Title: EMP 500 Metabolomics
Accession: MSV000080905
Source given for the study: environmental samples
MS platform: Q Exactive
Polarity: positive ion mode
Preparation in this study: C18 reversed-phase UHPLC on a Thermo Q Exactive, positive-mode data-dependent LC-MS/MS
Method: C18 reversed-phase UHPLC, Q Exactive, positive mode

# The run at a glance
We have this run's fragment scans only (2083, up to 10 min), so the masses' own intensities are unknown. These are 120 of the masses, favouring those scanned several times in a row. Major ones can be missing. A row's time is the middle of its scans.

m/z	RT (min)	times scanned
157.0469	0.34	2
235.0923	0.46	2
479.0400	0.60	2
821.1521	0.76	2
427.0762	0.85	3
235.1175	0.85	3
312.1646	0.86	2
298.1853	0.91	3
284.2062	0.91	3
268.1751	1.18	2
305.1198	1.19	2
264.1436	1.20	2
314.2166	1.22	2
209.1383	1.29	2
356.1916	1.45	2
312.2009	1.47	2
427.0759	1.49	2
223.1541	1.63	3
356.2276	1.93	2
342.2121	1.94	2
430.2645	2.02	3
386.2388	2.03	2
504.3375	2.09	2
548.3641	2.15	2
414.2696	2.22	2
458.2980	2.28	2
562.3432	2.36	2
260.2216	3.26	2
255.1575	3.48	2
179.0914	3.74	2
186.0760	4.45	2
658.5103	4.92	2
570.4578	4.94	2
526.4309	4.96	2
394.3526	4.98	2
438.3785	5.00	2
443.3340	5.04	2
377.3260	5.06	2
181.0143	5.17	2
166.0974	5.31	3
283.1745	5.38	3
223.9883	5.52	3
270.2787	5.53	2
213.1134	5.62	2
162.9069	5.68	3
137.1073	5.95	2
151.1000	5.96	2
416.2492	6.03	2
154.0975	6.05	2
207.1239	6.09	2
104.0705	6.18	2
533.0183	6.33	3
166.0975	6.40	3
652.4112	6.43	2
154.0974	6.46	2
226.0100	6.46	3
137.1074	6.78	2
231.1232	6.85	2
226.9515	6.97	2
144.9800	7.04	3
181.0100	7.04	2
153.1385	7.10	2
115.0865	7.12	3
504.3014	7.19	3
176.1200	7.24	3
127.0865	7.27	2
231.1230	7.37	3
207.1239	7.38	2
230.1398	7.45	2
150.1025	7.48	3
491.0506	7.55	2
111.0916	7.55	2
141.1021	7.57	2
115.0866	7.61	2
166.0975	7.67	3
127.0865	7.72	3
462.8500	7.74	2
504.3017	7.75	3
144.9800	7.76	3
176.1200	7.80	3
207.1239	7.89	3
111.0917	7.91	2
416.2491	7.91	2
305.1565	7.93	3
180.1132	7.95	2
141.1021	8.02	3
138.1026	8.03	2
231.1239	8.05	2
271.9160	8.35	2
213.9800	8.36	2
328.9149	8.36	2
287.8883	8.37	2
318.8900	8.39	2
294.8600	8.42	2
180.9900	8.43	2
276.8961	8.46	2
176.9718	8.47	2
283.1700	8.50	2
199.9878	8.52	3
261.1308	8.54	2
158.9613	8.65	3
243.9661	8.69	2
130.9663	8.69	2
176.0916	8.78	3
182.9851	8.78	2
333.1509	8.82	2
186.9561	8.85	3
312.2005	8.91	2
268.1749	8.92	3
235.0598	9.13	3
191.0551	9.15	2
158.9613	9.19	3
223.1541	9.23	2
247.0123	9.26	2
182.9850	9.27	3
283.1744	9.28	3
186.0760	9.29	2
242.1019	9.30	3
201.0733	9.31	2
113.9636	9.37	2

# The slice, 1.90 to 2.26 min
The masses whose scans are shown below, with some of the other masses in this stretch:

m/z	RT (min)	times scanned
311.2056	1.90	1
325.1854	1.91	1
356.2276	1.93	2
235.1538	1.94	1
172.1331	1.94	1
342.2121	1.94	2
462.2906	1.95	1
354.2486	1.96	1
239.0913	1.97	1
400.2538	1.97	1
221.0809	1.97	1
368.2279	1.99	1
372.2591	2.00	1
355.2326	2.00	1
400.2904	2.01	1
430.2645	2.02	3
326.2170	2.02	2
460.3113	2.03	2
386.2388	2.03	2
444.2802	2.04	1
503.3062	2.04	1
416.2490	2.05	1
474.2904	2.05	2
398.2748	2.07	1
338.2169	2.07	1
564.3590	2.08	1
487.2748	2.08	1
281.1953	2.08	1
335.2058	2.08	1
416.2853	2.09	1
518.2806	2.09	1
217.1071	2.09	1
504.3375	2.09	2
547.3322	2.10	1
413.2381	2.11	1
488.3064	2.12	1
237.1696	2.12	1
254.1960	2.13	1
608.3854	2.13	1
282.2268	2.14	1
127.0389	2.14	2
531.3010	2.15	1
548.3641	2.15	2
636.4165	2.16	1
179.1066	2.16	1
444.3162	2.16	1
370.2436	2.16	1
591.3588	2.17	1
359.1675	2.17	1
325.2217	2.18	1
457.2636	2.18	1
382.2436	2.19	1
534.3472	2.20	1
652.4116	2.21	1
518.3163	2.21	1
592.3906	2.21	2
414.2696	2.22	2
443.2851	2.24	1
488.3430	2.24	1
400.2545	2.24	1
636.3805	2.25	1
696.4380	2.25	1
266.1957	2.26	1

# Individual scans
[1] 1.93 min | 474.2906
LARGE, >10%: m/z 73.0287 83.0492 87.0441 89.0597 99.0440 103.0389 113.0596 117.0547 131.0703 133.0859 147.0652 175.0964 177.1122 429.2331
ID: Fragments: 429.2331 C18H37O11+, 177.1122 C8H17O4+, 103.0389 C4H7O3+, 99.0440 C5H7O2+, 89.0597 C4H9O2+, 87.0441 C4H7O2+. Ion C20H44NO11+, likely [M+NH4]+ of C20H40O11; structure open. (p = 0.94).
Structure candidates for C20H40O11 [M+NH4]+, most likely first: CCOC(=O)COCCOCCOCCOCCOCCOCCOCCOCCO (in silico): 0.19; none of these: 0.81

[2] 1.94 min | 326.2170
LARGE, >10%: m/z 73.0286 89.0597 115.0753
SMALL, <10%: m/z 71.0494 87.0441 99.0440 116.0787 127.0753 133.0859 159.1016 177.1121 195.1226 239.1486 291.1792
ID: Assigned ions: 115.0753 C6H11O2+, 89.0597 C4H9O2+, 73.0286 C3H5O2+. Ion C14H32NO7+, likely [M+NH4]+ of C14H28O7; structure open. (p = 0.97).
Structure candidates for C14H28O7 [M+NH4]+, most likely first: CC(=O)CCOCCOCCOCCOCCOCCO: 0.41; C=COCCOCCOCCOCCOCCOCCO: 0.26; CCCC(=O)OCCOCCOCCOCCOCCO: 0.03; none of these: 0.30

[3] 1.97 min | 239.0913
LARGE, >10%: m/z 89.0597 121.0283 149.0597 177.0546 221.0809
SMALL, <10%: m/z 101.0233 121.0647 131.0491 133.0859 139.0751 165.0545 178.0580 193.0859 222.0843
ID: Ion C12H15O5+, likely [M+H]+ of C12H14O5; structure open. (p = 0.75)

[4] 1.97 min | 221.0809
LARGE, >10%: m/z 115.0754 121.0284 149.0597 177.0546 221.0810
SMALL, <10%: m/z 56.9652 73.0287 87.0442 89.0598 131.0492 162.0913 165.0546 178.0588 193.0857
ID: Comes out with scan 3, and together they fit one molecule, C12H14O5, as [M+H]+ there and [M+H-H2O]+ here. So this ion is probably C12H13O4+.

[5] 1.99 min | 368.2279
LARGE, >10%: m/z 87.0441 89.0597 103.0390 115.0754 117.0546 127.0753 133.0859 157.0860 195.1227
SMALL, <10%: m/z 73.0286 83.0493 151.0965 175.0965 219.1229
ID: Ion formula probably C16H34NO8+. This ion alone may not settle the call. (p = 0.71)

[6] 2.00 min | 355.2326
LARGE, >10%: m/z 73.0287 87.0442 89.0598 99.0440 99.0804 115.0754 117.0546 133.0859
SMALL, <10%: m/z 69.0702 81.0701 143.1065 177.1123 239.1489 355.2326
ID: Assigned product ions: 99.0440 C5H7O2+, 89.0598 C4H9O2+. Ion C16H35O8+, likely [M+H]+ of C16H34O8; structure open. (p = 0.95)

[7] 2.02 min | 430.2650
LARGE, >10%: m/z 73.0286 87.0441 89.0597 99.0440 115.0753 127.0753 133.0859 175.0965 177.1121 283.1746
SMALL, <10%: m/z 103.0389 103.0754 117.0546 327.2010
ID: Assigned ions: 283.1746 C12H27O7+, 175.0965 C8H15O4+, 89.0597 C4H9O2+, 73.0286 C3H5O2+. Ion C18H40NO10+, likely [M+NH4]+ of C18H36O10; structure open. (p = 0.98).
Structure candidates for C18H36O10 [M+NH4]+, most likely first: COC(=O)CCOCCOCCOCCOCCOCCOCCOCCO: 0.17; none of these: 0.83

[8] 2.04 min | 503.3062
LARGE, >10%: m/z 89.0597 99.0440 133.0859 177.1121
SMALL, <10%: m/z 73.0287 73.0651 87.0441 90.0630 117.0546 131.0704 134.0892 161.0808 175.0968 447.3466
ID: Peaks explained: 177.1121 C8H17O4+, 89.0597 C4H9O2+, 87.0441 C4H7O2+. [M+H]+ of undecaethylene glycol (C22H46O12); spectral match. C(COCCOCCOCCO)OCCOCCOCCOCCOCCOCCOCCO. Compound class: Organooxygen compounds.

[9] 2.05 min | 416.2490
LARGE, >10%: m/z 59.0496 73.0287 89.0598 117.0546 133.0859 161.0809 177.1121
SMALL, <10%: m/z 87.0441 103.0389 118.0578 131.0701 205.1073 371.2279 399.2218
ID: Assigned product ions: 117.0546 C5H9O3+, 89.0598 C4H9O2+, 73.0287 C3H5O2+, 59.0496 C3H7O+. Ion C17H38NO10+, likely [M+NH4]+ of C17H34O10; structure open. (p = 0.96).
Structure candidates for C17H34O10 [M+NH4]+, most likely first: COC(=O)COCCOCCOCCOCCOCCOCCOCCO: 0.21; O=COCCOCCOCCOCCOCCOCCOCCOCCO (in silico): 0.10; O=C(O)CCOCCOCCOCCOCCOCCOCCOCCO: 0.05; none of these: 0.64

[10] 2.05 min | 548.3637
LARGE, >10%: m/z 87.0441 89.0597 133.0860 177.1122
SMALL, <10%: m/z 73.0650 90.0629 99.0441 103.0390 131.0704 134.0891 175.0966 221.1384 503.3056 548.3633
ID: Fragment formulas: 177.1122 C8H17O4+, 89.0597 C4H9O2+. Ion C24H54NO12+, likely [M+NH4]+ of C24H50O12; structure open. (p = 0.94). Class: Organooxygen compounds.
Structure candidates for C24H50O12 [M+NH4]+, most likely first: CCOCCOCCOCCOCCOCCOCCOCCOCCOCCOCCOCCO (in silico): 0.13; none of these: 0.87

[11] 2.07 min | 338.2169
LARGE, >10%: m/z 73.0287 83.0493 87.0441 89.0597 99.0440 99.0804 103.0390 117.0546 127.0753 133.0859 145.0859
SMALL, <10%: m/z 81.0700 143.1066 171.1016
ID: Fragments: 127.0753 C7H11O2+, 103.0390 C4H7O3+, 99.0440 C5H7O2+, 89.0597 C4H9O2+, 87.0441 C4H7O2+, 83.0493 C5H7O+. Ion C15H32NO7+, likely [M+NH4]+ of C15H28O7; structure open. (p = 0.94).
Structure candidates for C15H28O7 [M+NH4]+, most likely first: C#CCOCCOCCOCCOCCOCCOCCO: 0.26; 1,4,7,10,13,16-hexaoxacyclohenicosan-17-one, O=C1CCCCOCCOCCOCCOCCOCCO1: 0.04; none of these: 0.70

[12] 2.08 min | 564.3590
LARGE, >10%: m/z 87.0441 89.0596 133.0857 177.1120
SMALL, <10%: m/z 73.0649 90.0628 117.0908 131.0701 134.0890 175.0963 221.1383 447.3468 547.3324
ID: Fragments: 177.1120 C8H17O4+, 131.0701 C6H11O3+, 89.0596 C4H9O2+, 87.0441 C4H7O2+. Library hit: dodecaethylene glycol; C24H50O13; [M+NH4]+; OCCOCCOCCOCCOCCOCCOCCOCCOCCOCCOCCOCCO. (Organooxygen compounds)

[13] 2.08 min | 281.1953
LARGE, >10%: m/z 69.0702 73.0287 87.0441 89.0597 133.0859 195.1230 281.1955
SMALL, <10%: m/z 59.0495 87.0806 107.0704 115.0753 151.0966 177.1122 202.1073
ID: Fragments: 195.1230 C8H19O5+, 177.1122 C8H17O4+, 89.0597 C4H9O2+, 87.0441 C4H7O2+. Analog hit: Tetraethyleneglycol monobutyl ether | CCCCOCCOCCOCCOCCO | [M+H]+ | delta +30.0106 | +CH2O. Formula C13H28O6, [M+H]+. The link is tentative.

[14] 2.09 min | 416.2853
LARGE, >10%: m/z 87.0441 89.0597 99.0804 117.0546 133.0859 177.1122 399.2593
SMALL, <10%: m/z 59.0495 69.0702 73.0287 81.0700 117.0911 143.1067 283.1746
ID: Fragments: 399.2593 C18H39O9+, 177.1122 C8H17O4+, 117.0546 C5H9O3+, 99.0804 C6H11O+, 89.0597 C4H9O2+, 87.0441 C4H7O2+. Ion C18H42NO9+, likely [M+NH4]+ of C18H38O9; structure open. (p = 0.99)

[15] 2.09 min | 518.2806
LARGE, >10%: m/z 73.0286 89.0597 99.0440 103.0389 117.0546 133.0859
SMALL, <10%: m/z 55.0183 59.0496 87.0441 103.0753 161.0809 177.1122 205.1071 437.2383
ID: Assigned product ions: 103.0389 C4H7O3+, 99.0440 C5H7O2+, 89.0597 C4H9O2+. Ion C21H44NO13+, likely [M+NH4]+ of C21H40O13; structure open. (p = 0.95) Class: Carboxylic acids and derivatives.

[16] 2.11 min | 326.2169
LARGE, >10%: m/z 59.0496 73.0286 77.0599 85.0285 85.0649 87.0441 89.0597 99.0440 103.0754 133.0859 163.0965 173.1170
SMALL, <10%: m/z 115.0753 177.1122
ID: Assigned ions: 163.0965 C7H15O4+, 99.0440 C5H7O2+, 89.0597 C4H9O2+, 87.0441 C4H7O2+, 73.0286 C3H5O2+, 59.0496 C3H7O+. Ion C14H32NO7+, likely [M+NH4]+ of C14H28O7; structure open. (p = 0.95)

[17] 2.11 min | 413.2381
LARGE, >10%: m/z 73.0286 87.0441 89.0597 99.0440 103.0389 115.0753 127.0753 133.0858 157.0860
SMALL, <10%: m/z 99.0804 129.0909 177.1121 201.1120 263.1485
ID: Fragment formulas: 127.0753 C7H11O2+, 99.0440 C5H7O2+, 89.0597 C4H9O2+. Ion C18H37O10+, likely [M+H]+ of C18H36O10; structure open. (p = 0.96)

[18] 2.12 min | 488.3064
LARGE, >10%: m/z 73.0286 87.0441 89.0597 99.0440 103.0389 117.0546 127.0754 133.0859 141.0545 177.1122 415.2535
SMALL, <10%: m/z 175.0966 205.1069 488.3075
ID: Assigned ions: 141.0545 C7H9O3+, 99.0440 C5H7O2+, 89.0597 C4H9O2+, 73.0286 C3H5O2+. Ion C21H46NO11+, likely [M+NH4]+ of C21H42O11; structure open. (p = 0.94).
Structure candidates for C21H42O11 [M+NH4]+, most likely first: OCCOCCOCCOCCOCCOCCOCCOCCOCCOCC1CO1: 0.13; CCOC(=O)CCOCCOCCOCCOCCOCCOCCOCCOCCO: 0.10; none of these: 0.77

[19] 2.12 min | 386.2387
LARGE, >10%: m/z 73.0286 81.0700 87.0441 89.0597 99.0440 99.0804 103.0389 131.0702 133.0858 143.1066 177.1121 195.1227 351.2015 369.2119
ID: Peaks explained: 103.0389 C4H7O3+, 89.0597 C4H9O2+. Ion C16H36NO9+, likely [M+NH4]+ of C16H32O9; structure open. (p = 0.96)

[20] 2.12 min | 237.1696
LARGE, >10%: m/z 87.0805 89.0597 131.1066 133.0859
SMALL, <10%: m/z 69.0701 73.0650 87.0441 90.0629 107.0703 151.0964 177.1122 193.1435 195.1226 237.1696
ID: Fragments: 131.1066 C7H15O2+, 89.0597 C4H9O2+, 87.0805 C5H11O+, 69.0701 C5H9+. Ion formula C11H25O5+; adduct and structure open. (p = 1.00) Class: Organooxygen compounds.

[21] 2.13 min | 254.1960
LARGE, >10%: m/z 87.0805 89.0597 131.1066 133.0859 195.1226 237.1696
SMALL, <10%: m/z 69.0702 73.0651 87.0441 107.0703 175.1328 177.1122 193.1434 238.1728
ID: Peaks explained: 237.1696 C11H25O5+, 131.1066 C7H15O2+, 89.0597 C4H9O2+, 87.0805 C5H11O+. Likely 2-[2-[2-(2-propoxyethoxy)ethoxy]ethoxy]ethanol, CCCOCCOCCOCCOCCO (C11H24O5, [M+NH4]+). (p = 0.74). Class: Organooxygen compounds.
Structure candidates for C11H24O5 [M+NH4]+, most likely first: 2-[2-[2-(2-propoxyethoxy)ethoxy]ethoxy]ethanol, CCCOCCOCCOCCOCCO: 0.74; none of these: 0.26

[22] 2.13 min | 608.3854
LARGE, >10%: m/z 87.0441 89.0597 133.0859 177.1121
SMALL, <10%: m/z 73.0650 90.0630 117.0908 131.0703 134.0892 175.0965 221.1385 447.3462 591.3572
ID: Assigned ions: 221.1385 C10H21O5+, 177.1121 C8H17O4+, 117.0908 C6H13O2+, 89.0597 C4H9O2+, 87.0441 C4H7O2+, 73.0650 C4H9O+. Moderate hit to HO-PEG13-OH, OCCOCCOCCOCCOCCOCCOCCOCCOCCOCCOCCOCCOCCO; C26H54O14 as [M+NH4]+. The formula is firmer than the structure.

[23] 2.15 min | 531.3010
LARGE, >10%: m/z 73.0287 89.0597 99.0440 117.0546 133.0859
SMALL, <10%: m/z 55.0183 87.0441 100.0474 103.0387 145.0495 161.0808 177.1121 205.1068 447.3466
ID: Fragment formulas: 117.0546 C5H9O3+, 99.0440 C5H7O2+, 89.0597 C4H9O2+. Ion formula probably C23H47O13+. (p = 0.88)

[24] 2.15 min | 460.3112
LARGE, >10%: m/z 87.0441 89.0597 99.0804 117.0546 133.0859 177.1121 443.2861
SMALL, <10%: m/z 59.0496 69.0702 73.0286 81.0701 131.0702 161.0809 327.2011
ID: Assigned product ions: 117.0546 C5H9O3+, 99.0804 C6H11O+, 89.0597 C4H9O2+. Ion C20H46NO10+, likely [M+NH4]+ of C20H42O10; structure open. (p = 0.96) Class: Organooxygen compounds.

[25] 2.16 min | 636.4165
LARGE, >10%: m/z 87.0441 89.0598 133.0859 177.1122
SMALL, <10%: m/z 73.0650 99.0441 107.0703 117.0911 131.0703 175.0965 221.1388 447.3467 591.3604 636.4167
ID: Assigned ions: 177.1122 C8H17O4+, 89.0598 C4H9O2+. Ion C28H62NO14+, likely [M+NH4]+ of C28H58O14; structure open. (p = 0.94). Class: Organooxygen compounds.
Structure candidates for C28H58O14 [M+NH4]+, most likely first: CCOCCOCCOCCOCCOCCOCCOCCOCCOCCOCCOCCOCCOCCO: 0.19; OCCOCCOCCOCCOCCOCCOCCCCOCCOCCOCCOCCOCCOCCO (in silico): 0.13; none of these: 0.68

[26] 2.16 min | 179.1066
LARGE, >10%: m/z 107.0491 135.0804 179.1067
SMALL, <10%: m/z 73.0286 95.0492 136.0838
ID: Assigned ions: 135.0804 C9H11O+, 107.0491 C7H7O+. Ion formula C11H15O2+; adduct and structure open. (p = 0.99).
Structure candidates for C11H14O2 [M+H]+, most likely first: 3-(4-hydroxyphenyl)-3-methylbutanal, CC(C)(CC=O)c1ccc(O)cc1: 0.21; 2,4,4-trimethyl-1,3-benzodioxine, CC1Oc2ccccc2C(C)(C)O1: 0.03; none of these: 0.76

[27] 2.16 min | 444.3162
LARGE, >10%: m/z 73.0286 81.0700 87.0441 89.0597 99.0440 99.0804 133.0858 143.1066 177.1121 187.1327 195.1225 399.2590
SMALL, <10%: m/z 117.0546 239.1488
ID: Assigned product ions: 399.2590 C18H39O9+, 99.0804 C6H11O+, 99.0440 C5H7O2+, 89.0597 C4H9O2+. Ion C20H46NO9+, likely [M+NH4]+ of C20H42O9; structure open. (p = 0.83) Class: Organooxygen compounds.

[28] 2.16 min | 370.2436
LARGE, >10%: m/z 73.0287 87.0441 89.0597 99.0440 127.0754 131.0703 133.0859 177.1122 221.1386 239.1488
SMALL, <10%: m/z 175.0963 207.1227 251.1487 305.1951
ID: Fragment formulas: 239.1488 C10H23O6+, 177.1122 C8H17O4+, 89.0597 C4H9O2+, 87.0441 C4H7O2+. Ion C16H36NO8+, likely [M+NH4]+ of C16H32O8; structure open. (p = 0.96)

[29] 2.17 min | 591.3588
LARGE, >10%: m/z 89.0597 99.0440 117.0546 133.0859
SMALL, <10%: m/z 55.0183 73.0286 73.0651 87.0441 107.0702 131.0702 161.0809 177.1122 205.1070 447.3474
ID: Assigned product ions: 117.0546 C5H9O3+, 99.0440 C5H7O2+, 89.0597 C4H9O2+, 73.0286 C3H5O2+. Tentatively HO-PEG13-OH, OCCOCCOCCOCCOCCOCCOCCOCCOCCOCCOCCOCCOCCO or a related isomer (C26H54O14, [M+H]+). (p = 0.68). Class: Organooxygen compounds.
Structure candidates for C26H54O14 [M+H]+, most likely first: HO-PEG13-OH, OCCOCCOCCOCCOCCOCCOCCOCCOCCOCCOCCOCCOCCO: 0.39; none of these: 0.61

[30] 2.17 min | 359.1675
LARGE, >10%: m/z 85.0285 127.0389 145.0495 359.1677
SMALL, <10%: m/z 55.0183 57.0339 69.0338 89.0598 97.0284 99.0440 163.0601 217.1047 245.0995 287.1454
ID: Ion formula probably C15H28NaO8+. This ion alone may not settle the call. (p = 0.62)

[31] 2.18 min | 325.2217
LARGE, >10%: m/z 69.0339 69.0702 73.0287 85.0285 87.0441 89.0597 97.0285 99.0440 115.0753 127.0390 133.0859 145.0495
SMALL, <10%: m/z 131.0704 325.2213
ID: Fragment formulas: 89.0597 C4H9O2+, 87.0441 C4H7O2+, 85.0285 C4H5O2+. Ion C15H33O7+, likely [M+H]+ of C15H32O7; structure open. (p = 0.83) Class: Organooxygen compounds.

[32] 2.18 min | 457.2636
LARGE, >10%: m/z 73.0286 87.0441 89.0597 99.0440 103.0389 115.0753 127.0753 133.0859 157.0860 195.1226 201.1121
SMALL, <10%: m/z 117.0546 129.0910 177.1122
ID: Peaks explained: 157.0860 C8H13O3+, 127.0753 C7H11O2+, 99.0440 C5H7O2+, 89.0597 C4H9O2+. Ion C20H41O11+, likely [M+H]+ of C20H40O11; structure open. (p = 0.85)

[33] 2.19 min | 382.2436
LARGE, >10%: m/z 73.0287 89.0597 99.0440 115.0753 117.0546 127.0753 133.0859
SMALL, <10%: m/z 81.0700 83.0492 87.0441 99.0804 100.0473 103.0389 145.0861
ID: Assigned ions: 127.0753 C7H11O2+, 99.0440 C5H7O2+, 89.0597 C4H9O2+, 73.0287 C3H5O2+. Ion formula probably C17H36NO8+. (p = 0.65)

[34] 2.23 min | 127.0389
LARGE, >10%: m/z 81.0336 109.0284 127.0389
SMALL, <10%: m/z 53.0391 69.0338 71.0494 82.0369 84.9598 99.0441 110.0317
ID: Assigned ions: 109.0284 C6H5O2+, 81.0336 C5H5O+. Ion formula C6H7O3+; adduct and structure open. (p = 1.00)

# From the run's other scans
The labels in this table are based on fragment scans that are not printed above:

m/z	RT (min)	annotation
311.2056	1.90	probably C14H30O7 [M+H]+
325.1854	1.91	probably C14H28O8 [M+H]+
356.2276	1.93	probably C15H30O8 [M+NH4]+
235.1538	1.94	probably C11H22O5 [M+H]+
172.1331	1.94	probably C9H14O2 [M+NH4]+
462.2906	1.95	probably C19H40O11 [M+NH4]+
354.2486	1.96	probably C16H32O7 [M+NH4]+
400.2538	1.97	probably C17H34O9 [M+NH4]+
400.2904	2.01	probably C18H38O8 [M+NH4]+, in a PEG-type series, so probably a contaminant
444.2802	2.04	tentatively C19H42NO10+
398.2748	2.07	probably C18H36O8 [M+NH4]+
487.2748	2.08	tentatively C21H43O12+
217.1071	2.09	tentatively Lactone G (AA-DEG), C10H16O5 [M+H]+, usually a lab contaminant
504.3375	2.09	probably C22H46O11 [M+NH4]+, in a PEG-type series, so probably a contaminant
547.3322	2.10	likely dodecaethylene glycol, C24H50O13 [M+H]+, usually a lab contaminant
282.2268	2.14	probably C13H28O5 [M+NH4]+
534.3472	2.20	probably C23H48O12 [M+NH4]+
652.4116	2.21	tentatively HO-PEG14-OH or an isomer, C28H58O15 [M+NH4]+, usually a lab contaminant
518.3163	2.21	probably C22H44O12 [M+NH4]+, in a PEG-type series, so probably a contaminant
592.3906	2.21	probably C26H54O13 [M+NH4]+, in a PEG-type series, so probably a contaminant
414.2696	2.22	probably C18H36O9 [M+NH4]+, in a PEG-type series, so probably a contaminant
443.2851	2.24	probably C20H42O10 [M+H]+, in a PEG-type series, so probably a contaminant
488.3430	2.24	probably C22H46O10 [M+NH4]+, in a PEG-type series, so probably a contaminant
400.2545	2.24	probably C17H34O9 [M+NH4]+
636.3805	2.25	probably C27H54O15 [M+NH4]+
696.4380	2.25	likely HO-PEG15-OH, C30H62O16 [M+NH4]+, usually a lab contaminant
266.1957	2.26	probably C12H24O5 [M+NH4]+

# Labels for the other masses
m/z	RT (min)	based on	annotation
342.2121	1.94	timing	probably [M+NH4]+ of the molecule that gives 325.1854 (C14H28O8)
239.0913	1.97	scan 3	probably C12H14O5 [M+H]+
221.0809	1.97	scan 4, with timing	probably [M+H-H2O]+ of the molecule that gives 239.0913 (C12H14O5)
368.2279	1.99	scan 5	tentatively C16H34NO8+
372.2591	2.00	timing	probably [M+NH4]+ of the molecule that gives 355.2326 (C16H34O8)
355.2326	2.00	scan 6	probably C16H34O8 [M+H]+
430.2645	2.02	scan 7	probably C18H36O10 [M+NH4]+, in a PEG-type series, so probably a contaminant
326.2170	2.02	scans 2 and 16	probably C14H28O7 [M+NH4]+, in a PEG-type series, so probably a contaminant
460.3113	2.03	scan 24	probably C20H42O10 [M+NH4]+, in a PEG-type series, so probably a contaminant
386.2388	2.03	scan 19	probably C16H32O9 [M+NH4]+, in a PEG-type series, so probably a contaminant
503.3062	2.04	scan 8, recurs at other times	putatively undecaethylene glycol, C22H46O12 [M+H]+, usually a lab contaminant (perhaps background, or a peak's tail)
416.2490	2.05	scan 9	probably C17H34O10 [M+NH4]+
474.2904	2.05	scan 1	probably C20H40O11 [M+NH4]+, in a PEG-type series, so probably a contaminant
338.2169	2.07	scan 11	probably C15H28O7 [M+NH4]+
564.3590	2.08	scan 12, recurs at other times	putatively dodecaethylene glycol, C24H50O13 [M+NH4]+, usually a lab contaminant (perhaps background, or a peak's tail)
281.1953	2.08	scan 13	probably C13H28O6 [M+H]+
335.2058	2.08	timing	probably [M+H-H2O]+ of the molecule that gives 370.2436 (C16H32O8), in a PEG-type series, so probably a contaminant
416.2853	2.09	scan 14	probably C18H38O9 [M+NH4]+, in a PEG-type series, so probably a contaminant
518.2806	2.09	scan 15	probably C21H40O13 [M+NH4]+
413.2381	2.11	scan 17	probably C18H36O10 [M+H]+, in a PEG-type series, so probably a contaminant
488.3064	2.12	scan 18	probably C21H42O11 [M+NH4]+
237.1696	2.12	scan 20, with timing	probably [M+H]+ of the molecule that gives 254.1960 (C11H24O5), usually a lab contaminant
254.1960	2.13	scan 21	likely 2-[2-[2-(2-propoxyethoxy)ethoxy]ethoxy]ethanol, C11H24O5 [M+NH4]+, usually a lab contaminant
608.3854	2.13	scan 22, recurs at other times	tentatively HO-PEG13-OH or an isomer, C26H54O14 [M+NH4]+, usually a lab contaminant (perhaps background, or a peak's tail)
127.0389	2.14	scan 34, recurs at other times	C6H7O3+ (perhaps background, or a peak's tail)
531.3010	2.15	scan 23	tentatively C23H47O13+
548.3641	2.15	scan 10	probably C24H50O12 [M+NH4]+, in a PEG-type series, so probably a contaminant
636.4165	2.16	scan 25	probably C28H58O14 [M+NH4]+, in a PEG-type series, so probably a contaminant
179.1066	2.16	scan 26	C11H15O2+
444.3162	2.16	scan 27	probably C20H42O9 [M+NH4]+, in a PEG-type series, so probably a contaminant
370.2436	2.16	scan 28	probably C16H32O8 [M+NH4]+, in a PEG-type series, so probably a contaminant
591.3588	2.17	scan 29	tentatively HO-PEG13-OH or an isomer, C26H54O14 [M+H]+, usually a lab contaminant
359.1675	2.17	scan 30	tentatively C15H28NaO8+
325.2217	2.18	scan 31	probably C15H32O7 [M+H]+
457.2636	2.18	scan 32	probably C20H40O11 [M+H]+, in a PEG-type series, so probably a contaminant
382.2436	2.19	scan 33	tentatively C17H36NO8+

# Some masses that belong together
- At 1.91 min, 2 masses probably come from one molecule, C14H28O8: 325.1854 [M+H]+ and 342.2121 [M+NH4]+.
- At 1.97 min, 2 masses probably come from one molecule, C12H14O5: 239.0913 [M+H]+ and 221.0809 [M+H-H2O]+.
- At 2.00 min, 2 masses probably come from one molecule, C16H34O8: 355.2326 [M+H]+ and 372.2591 [M+NH4]+.
- At 2.13 min, 2 masses probably come from one molecule, likely 2-[2-[2-(2-propoxyethoxy)ethoxy]ethoxy]ethanol (C11H24O5), usually a lab contaminant: 254.1960 [M+NH4]+ and 237.1696 [M+H]+.
- At 2.16 min, 2 masses probably come from one molecule, C16H32O8, in a PEG-type series, so probably a contaminant: 370.2436 [M+NH4]+ and 335.2058 [M+H-H2O]+.